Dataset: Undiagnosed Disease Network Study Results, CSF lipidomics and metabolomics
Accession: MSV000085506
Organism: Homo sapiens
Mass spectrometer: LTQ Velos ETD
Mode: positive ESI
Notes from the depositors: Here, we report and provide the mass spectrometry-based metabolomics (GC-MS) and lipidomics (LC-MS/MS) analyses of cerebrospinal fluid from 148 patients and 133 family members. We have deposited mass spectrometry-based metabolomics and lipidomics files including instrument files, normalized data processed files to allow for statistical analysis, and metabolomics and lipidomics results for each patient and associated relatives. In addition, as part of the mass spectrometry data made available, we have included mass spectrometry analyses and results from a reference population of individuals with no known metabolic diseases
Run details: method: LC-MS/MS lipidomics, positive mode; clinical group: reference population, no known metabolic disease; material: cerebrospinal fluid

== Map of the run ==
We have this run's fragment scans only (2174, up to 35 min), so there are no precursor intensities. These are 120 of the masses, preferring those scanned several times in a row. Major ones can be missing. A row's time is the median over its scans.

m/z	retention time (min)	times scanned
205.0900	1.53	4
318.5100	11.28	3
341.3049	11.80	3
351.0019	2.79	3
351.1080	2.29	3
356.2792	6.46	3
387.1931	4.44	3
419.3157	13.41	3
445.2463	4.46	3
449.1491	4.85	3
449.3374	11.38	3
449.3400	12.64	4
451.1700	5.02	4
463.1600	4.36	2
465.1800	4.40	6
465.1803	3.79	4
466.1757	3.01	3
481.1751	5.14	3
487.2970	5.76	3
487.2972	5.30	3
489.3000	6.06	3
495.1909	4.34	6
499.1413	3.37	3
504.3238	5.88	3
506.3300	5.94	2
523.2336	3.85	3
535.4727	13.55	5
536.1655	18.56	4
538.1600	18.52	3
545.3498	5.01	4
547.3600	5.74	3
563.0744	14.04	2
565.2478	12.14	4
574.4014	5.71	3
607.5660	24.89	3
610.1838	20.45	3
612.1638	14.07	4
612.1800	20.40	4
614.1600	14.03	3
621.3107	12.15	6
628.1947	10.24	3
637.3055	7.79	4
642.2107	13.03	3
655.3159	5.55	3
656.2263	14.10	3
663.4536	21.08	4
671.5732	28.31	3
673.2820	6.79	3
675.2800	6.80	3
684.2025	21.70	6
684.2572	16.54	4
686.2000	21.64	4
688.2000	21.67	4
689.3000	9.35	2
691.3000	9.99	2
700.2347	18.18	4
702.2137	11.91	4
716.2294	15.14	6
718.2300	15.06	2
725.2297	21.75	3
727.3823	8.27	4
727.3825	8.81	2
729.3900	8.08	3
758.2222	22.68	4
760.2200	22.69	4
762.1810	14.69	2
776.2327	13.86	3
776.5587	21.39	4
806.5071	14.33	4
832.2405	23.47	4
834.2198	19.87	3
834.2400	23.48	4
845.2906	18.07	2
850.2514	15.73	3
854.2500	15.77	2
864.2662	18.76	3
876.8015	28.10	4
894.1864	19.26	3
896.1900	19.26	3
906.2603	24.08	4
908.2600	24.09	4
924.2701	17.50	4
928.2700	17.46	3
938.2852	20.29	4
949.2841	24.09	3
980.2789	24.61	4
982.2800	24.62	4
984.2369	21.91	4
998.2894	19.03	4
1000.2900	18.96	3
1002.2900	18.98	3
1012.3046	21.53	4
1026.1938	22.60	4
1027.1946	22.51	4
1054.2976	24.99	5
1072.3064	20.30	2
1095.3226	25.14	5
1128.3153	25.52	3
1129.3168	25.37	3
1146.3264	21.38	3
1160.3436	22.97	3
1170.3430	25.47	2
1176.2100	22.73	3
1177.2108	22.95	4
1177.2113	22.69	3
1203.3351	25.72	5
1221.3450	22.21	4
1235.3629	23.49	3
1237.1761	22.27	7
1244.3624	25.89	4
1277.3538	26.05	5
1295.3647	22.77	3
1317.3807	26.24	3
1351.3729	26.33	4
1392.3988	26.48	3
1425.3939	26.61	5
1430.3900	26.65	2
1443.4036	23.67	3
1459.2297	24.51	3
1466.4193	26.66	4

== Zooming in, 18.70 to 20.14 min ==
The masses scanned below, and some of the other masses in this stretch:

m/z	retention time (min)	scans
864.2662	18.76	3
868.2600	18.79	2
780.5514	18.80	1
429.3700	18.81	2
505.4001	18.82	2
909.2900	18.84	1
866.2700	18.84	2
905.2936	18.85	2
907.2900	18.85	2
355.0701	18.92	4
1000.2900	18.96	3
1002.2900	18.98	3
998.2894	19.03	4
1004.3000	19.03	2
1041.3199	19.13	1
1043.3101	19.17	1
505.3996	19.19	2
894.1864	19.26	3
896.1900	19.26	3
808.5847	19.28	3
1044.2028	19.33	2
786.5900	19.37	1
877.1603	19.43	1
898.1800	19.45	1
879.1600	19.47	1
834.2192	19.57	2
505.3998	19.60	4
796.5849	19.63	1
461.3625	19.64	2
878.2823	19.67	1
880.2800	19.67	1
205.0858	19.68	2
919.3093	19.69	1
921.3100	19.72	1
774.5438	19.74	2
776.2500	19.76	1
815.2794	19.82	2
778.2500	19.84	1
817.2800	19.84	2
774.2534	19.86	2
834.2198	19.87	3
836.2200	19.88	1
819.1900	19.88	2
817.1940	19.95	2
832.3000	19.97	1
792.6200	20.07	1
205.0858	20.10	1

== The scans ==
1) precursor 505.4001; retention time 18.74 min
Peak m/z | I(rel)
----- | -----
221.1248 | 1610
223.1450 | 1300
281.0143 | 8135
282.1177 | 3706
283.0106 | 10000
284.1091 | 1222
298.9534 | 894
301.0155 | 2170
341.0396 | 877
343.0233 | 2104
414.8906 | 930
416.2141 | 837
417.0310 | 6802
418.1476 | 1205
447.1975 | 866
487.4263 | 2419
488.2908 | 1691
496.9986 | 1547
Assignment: Ion formula probably C30H53N2O4+. This scan alone may not settle the call. Some main peaks are unassigned, so the spectrum may be mixed.

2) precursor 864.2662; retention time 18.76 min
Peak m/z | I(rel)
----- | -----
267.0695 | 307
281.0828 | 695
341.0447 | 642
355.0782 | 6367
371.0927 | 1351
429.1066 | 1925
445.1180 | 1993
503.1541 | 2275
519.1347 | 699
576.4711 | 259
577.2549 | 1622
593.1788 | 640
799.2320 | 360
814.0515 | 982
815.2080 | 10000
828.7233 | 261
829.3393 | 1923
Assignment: Likely siloxane background ion. This scan alone may not settle the call. (p = 0.93)

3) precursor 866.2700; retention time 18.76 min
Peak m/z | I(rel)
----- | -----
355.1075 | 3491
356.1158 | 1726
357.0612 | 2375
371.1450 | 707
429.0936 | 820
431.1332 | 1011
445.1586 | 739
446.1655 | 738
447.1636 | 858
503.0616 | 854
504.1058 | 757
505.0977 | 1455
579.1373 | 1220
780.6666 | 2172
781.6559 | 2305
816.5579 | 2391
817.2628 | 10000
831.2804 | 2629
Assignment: Likely siloxane background ion. This scan alone may not settle the call. (p = 0.90)

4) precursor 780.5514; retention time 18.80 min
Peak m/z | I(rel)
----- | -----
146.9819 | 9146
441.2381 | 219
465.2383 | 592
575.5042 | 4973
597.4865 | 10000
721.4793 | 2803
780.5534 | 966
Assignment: Likely formula C42H80NO8P ([M+Na]+, ion C42H80NNaO8P+). (p = 0.83). Likely class: Glycerophospholipids.
Peak assignments: m/z 780.5534 C42H80NNaO8P+ (precursor); m/z 721.4793 C39H71NaO8P+; m/z 575.5042 C37H67O4+; m/z 465.2383 C23H39NaO6P+; m/z 146.9819 C2H5NaO4P+

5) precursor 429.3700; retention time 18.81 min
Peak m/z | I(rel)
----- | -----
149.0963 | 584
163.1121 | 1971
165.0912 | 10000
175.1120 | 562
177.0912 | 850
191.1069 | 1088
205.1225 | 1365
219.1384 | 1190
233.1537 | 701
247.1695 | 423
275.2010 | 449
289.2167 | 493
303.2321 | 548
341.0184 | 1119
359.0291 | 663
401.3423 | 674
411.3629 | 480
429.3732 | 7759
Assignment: Fragments with one fitting formula: 163.1121 C11H15O+, 149.0963 C10H13O+. Candidate ion formulas, none certain: C24H49N2O4+ 0.16; C27H50NaO2+ 0.12. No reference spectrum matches.

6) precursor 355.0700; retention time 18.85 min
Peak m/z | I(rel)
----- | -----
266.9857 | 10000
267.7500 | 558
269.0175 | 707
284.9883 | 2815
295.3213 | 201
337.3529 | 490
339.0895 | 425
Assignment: Likely siloxane background ion. This scan alone may not settle the call. (p = 0.93)

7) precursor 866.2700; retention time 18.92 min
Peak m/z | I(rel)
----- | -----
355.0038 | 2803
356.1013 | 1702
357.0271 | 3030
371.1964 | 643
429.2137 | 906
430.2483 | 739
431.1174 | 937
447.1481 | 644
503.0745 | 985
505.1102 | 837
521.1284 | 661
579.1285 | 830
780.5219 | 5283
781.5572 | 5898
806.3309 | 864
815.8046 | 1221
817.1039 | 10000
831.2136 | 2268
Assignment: Likely siloxane background ion. This scan alone may not settle the call. (p = 0.82)

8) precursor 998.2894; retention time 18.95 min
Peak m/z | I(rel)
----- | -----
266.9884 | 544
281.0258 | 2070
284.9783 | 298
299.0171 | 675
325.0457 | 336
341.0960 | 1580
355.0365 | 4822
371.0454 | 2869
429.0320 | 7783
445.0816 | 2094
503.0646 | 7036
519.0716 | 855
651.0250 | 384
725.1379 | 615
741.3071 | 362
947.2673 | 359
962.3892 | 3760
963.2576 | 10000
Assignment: Likely siloxane background ion. This scan alone may not settle the call. (p = 0.93)

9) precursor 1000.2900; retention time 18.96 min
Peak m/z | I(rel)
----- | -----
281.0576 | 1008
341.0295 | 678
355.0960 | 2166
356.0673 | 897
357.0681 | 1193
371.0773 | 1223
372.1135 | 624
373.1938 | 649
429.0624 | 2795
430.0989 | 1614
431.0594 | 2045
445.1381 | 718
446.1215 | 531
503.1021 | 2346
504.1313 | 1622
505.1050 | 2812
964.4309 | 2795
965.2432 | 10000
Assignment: Likely siloxane background ion. This scan alone may not settle the call. (p = 0.93)

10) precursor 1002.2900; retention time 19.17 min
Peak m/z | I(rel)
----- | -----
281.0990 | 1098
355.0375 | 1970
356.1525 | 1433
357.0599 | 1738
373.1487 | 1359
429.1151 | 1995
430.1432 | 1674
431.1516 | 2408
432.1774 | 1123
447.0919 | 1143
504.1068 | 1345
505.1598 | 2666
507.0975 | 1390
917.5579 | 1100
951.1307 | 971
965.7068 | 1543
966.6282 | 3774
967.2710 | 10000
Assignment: Likely siloxane background ion. This scan alone may not settle the call. (p = 0.89)

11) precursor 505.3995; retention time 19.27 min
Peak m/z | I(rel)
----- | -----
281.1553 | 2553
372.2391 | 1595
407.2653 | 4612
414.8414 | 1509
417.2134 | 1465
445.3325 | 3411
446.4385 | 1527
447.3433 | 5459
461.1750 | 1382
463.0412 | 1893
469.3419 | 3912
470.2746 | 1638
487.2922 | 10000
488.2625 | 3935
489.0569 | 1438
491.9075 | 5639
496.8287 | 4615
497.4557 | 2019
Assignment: Ion formula probably C30H53N2O4+. This scan alone may not settle the call.

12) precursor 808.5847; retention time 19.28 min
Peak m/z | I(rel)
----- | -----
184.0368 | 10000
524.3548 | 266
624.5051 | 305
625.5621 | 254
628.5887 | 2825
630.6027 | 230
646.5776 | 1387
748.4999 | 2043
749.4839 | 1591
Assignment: A weak lead: PC 38:5, C46H82NO8P, [M+H]+. This scan alone may not settle the call. (p = 0.69).
Peak assignments: m/z 646.5776 C41H76NO4+; m/z 628.5887 C38H78NO5+; m/z 184.0368 C4H11NO5P+

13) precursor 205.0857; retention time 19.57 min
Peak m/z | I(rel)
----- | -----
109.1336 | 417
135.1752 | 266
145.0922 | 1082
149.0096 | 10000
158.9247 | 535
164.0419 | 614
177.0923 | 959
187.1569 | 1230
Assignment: Ion formula probably C12H13O3+. This scan alone may not settle the call. Some main peaks are unassigned, so the spectrum may be mixed.

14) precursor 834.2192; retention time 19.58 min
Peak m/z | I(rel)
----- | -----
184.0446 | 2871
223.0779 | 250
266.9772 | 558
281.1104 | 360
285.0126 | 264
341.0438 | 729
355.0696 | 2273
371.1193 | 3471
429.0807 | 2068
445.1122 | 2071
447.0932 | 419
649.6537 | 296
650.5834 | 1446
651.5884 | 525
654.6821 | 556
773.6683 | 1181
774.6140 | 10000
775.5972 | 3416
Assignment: Likely siloxane background ion. This scan alone may not settle the call. (p = 0.93)

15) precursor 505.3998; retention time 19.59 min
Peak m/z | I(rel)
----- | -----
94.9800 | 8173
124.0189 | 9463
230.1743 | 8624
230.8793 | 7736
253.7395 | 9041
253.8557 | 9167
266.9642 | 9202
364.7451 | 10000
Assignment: Ion formula probably C30H53N2O4+. This scan alone may not settle the call.

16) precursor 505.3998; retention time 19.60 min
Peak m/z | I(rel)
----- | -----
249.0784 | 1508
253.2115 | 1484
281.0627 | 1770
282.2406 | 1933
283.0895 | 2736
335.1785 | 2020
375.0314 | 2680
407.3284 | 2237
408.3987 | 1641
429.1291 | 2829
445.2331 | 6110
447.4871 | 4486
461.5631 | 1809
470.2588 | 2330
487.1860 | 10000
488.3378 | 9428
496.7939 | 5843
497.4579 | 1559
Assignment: Ion formula probably C30H53N2O4+. This scan alone may not settle the call.

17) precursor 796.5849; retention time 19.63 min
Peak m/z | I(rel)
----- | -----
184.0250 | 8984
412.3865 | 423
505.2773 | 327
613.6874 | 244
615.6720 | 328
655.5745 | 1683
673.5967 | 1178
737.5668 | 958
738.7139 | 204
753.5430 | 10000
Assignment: Ion formula probably C45H83NO8P+.
Peak assignments: m/z 753.5430 C43H78O8P+; m/z 184.0250 C7H6NO5+

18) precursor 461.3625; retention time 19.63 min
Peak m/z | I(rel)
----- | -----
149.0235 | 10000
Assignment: Ion formula probably C29H49O4+. (p = 0.87). Likely class: Benzene and substituted derivatives.
Peak assignments: m/z 149.0235 C8H5O3+

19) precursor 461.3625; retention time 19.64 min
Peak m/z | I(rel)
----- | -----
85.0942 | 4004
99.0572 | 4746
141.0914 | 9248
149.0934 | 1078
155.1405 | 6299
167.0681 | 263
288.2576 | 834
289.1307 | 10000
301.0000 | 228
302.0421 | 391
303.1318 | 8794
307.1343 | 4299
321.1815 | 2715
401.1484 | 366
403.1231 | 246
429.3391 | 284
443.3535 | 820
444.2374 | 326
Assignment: Ion formula probably C29H49O4+. Some main peaks are unassigned, so the spectrum may be mixed.

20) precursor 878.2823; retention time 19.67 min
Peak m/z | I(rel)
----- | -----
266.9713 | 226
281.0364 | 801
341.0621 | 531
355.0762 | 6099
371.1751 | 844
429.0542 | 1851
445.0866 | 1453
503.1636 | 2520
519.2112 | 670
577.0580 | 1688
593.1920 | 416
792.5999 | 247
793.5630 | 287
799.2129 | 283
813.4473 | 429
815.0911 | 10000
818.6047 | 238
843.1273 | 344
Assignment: Likely siloxane background ion. This scan alone may not settle the call. (p = 0.93)

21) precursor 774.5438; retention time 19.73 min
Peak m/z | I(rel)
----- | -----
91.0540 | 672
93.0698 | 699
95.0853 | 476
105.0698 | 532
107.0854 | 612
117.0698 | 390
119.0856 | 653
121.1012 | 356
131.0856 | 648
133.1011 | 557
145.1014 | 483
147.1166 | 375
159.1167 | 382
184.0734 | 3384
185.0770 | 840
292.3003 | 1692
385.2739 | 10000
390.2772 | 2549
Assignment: Ion formula C45H77NO7P+; adduct and structure open. (p = 1.00). Likely class: Glycerophospholipids.
Peak assignments: m/z 390.2772 C20H41NO4P+; m/z 385.2739 C25H37O3+; m/z 292.3003 C20H38N+; m/z 184.0734 C5H15NO4P+; m/z 145.1014 C11H13+; m/z 133.1011 C10H13+; m/z 131.0856 C10H11+; m/z 119.0856 C9H11+; m/z 107.0854 C8H11+; m/z 105.0698 C8H9+; m/z 95.0853 C7H11+; m/z 93.0698 C7H9+; m/z 91.0540 C7H7+

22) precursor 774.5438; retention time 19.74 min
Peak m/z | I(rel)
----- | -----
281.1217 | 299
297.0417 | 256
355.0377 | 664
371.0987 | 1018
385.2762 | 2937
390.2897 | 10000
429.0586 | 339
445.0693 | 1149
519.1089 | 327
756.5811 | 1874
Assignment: Ion formula probably C45H77NO7P+. (p = 0.60).
Peak assignments: m/z 385.2762 C28H35N+•

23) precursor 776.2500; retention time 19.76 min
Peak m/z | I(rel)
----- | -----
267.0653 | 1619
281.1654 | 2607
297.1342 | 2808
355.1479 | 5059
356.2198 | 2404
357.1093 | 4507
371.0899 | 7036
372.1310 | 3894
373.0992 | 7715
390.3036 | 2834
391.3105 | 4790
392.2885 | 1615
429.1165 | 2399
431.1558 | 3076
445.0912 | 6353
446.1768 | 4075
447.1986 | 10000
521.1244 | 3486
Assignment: Likely siloxane background ion. This scan alone may not settle the call. (p = 0.93)

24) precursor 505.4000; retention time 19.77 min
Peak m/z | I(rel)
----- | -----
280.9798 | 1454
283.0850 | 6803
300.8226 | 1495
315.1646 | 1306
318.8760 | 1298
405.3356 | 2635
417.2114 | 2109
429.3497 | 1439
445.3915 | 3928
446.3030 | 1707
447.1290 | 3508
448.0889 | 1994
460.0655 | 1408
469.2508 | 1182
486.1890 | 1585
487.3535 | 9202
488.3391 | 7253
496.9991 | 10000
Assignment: Ion formula probably C30H53N2O4+. This scan alone may not settle the call. Some main peaks are unassigned, so the spectrum may be mixed.

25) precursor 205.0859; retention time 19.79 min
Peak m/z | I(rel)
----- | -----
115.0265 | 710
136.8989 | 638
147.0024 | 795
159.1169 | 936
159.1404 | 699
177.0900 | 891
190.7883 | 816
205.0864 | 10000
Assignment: Ion formula probably C12H13O3+. This scan alone may not settle the call.

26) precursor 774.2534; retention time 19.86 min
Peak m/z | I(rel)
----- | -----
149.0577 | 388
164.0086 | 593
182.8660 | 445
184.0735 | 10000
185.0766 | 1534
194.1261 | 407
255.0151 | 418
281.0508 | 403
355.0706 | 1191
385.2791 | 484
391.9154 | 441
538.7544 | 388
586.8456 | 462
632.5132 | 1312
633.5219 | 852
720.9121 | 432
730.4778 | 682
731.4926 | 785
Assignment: Likely siloxane background ion. This scan alone may not settle the call. (p = 0.93)

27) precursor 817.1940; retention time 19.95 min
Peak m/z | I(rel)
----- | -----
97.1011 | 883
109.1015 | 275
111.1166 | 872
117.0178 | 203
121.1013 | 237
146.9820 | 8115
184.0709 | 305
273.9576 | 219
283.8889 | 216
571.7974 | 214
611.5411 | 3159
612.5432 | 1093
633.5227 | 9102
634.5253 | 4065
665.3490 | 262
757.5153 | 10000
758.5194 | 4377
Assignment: Fragments with one fitting formula: 111.1166 C8H15+, 97.1011 C7H13+. Formula: undetermined. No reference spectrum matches.

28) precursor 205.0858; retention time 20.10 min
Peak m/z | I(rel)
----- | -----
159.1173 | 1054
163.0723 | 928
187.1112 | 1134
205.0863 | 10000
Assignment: Ion formula probably C12H13O3+. This scan alone may not settle the call.

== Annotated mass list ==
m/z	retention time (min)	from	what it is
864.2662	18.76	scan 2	probably a siloxane background ion
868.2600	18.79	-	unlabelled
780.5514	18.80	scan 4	probably C42H80NO8P [M+Na]+
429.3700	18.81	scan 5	unlabelled
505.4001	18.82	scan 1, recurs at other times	tentatively C30H53N2O4+ (the spectrum may be mixed) (perhaps background, or a peak's tail)
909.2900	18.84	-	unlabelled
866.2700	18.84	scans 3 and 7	probably a siloxane background ion
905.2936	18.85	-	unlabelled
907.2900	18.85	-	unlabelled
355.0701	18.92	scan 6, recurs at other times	probably a siloxane background ion (perhaps background, or a peak's tail)
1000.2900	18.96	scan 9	probably a siloxane background ion
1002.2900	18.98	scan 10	probably a siloxane background ion
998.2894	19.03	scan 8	probably a siloxane background ion
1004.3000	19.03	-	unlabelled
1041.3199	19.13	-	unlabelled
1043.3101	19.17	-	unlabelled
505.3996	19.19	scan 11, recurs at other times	tentatively C30H53N2O4+ (perhaps background, or a peak's tail)
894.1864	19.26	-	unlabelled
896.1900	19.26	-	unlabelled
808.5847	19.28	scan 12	tentatively PC 38:5, C46H82NO8P [M+H]+
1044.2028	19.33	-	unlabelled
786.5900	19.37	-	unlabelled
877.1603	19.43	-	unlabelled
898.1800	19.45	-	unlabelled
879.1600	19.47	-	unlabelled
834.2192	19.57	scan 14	probably a siloxane background ion
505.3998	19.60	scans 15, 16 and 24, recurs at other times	tentatively C30H53N2O4+ (perhaps background, or a peak's tail)
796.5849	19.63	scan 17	tentatively C45H83NO8P+
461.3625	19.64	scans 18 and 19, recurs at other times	tentatively C29H49O4+ (perhaps background, or a peak's tail)
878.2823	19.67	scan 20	probably a siloxane background ion
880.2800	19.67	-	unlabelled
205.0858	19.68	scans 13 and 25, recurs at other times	tentatively C12H13O3+ (the spectrum may be mixed) (perhaps background, or a peak's tail)
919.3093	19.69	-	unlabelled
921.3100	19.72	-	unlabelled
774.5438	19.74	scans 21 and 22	C45H77NO7P+
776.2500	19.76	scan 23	probably a siloxane background ion
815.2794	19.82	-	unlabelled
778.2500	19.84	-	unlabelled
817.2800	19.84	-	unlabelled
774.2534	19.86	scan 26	probably a siloxane background ion
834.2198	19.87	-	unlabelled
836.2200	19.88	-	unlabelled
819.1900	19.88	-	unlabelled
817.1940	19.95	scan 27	unlabelled
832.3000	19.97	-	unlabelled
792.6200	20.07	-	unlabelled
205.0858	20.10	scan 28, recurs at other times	tentatively C12H13O3+ (perhaps background, or a peak's tail)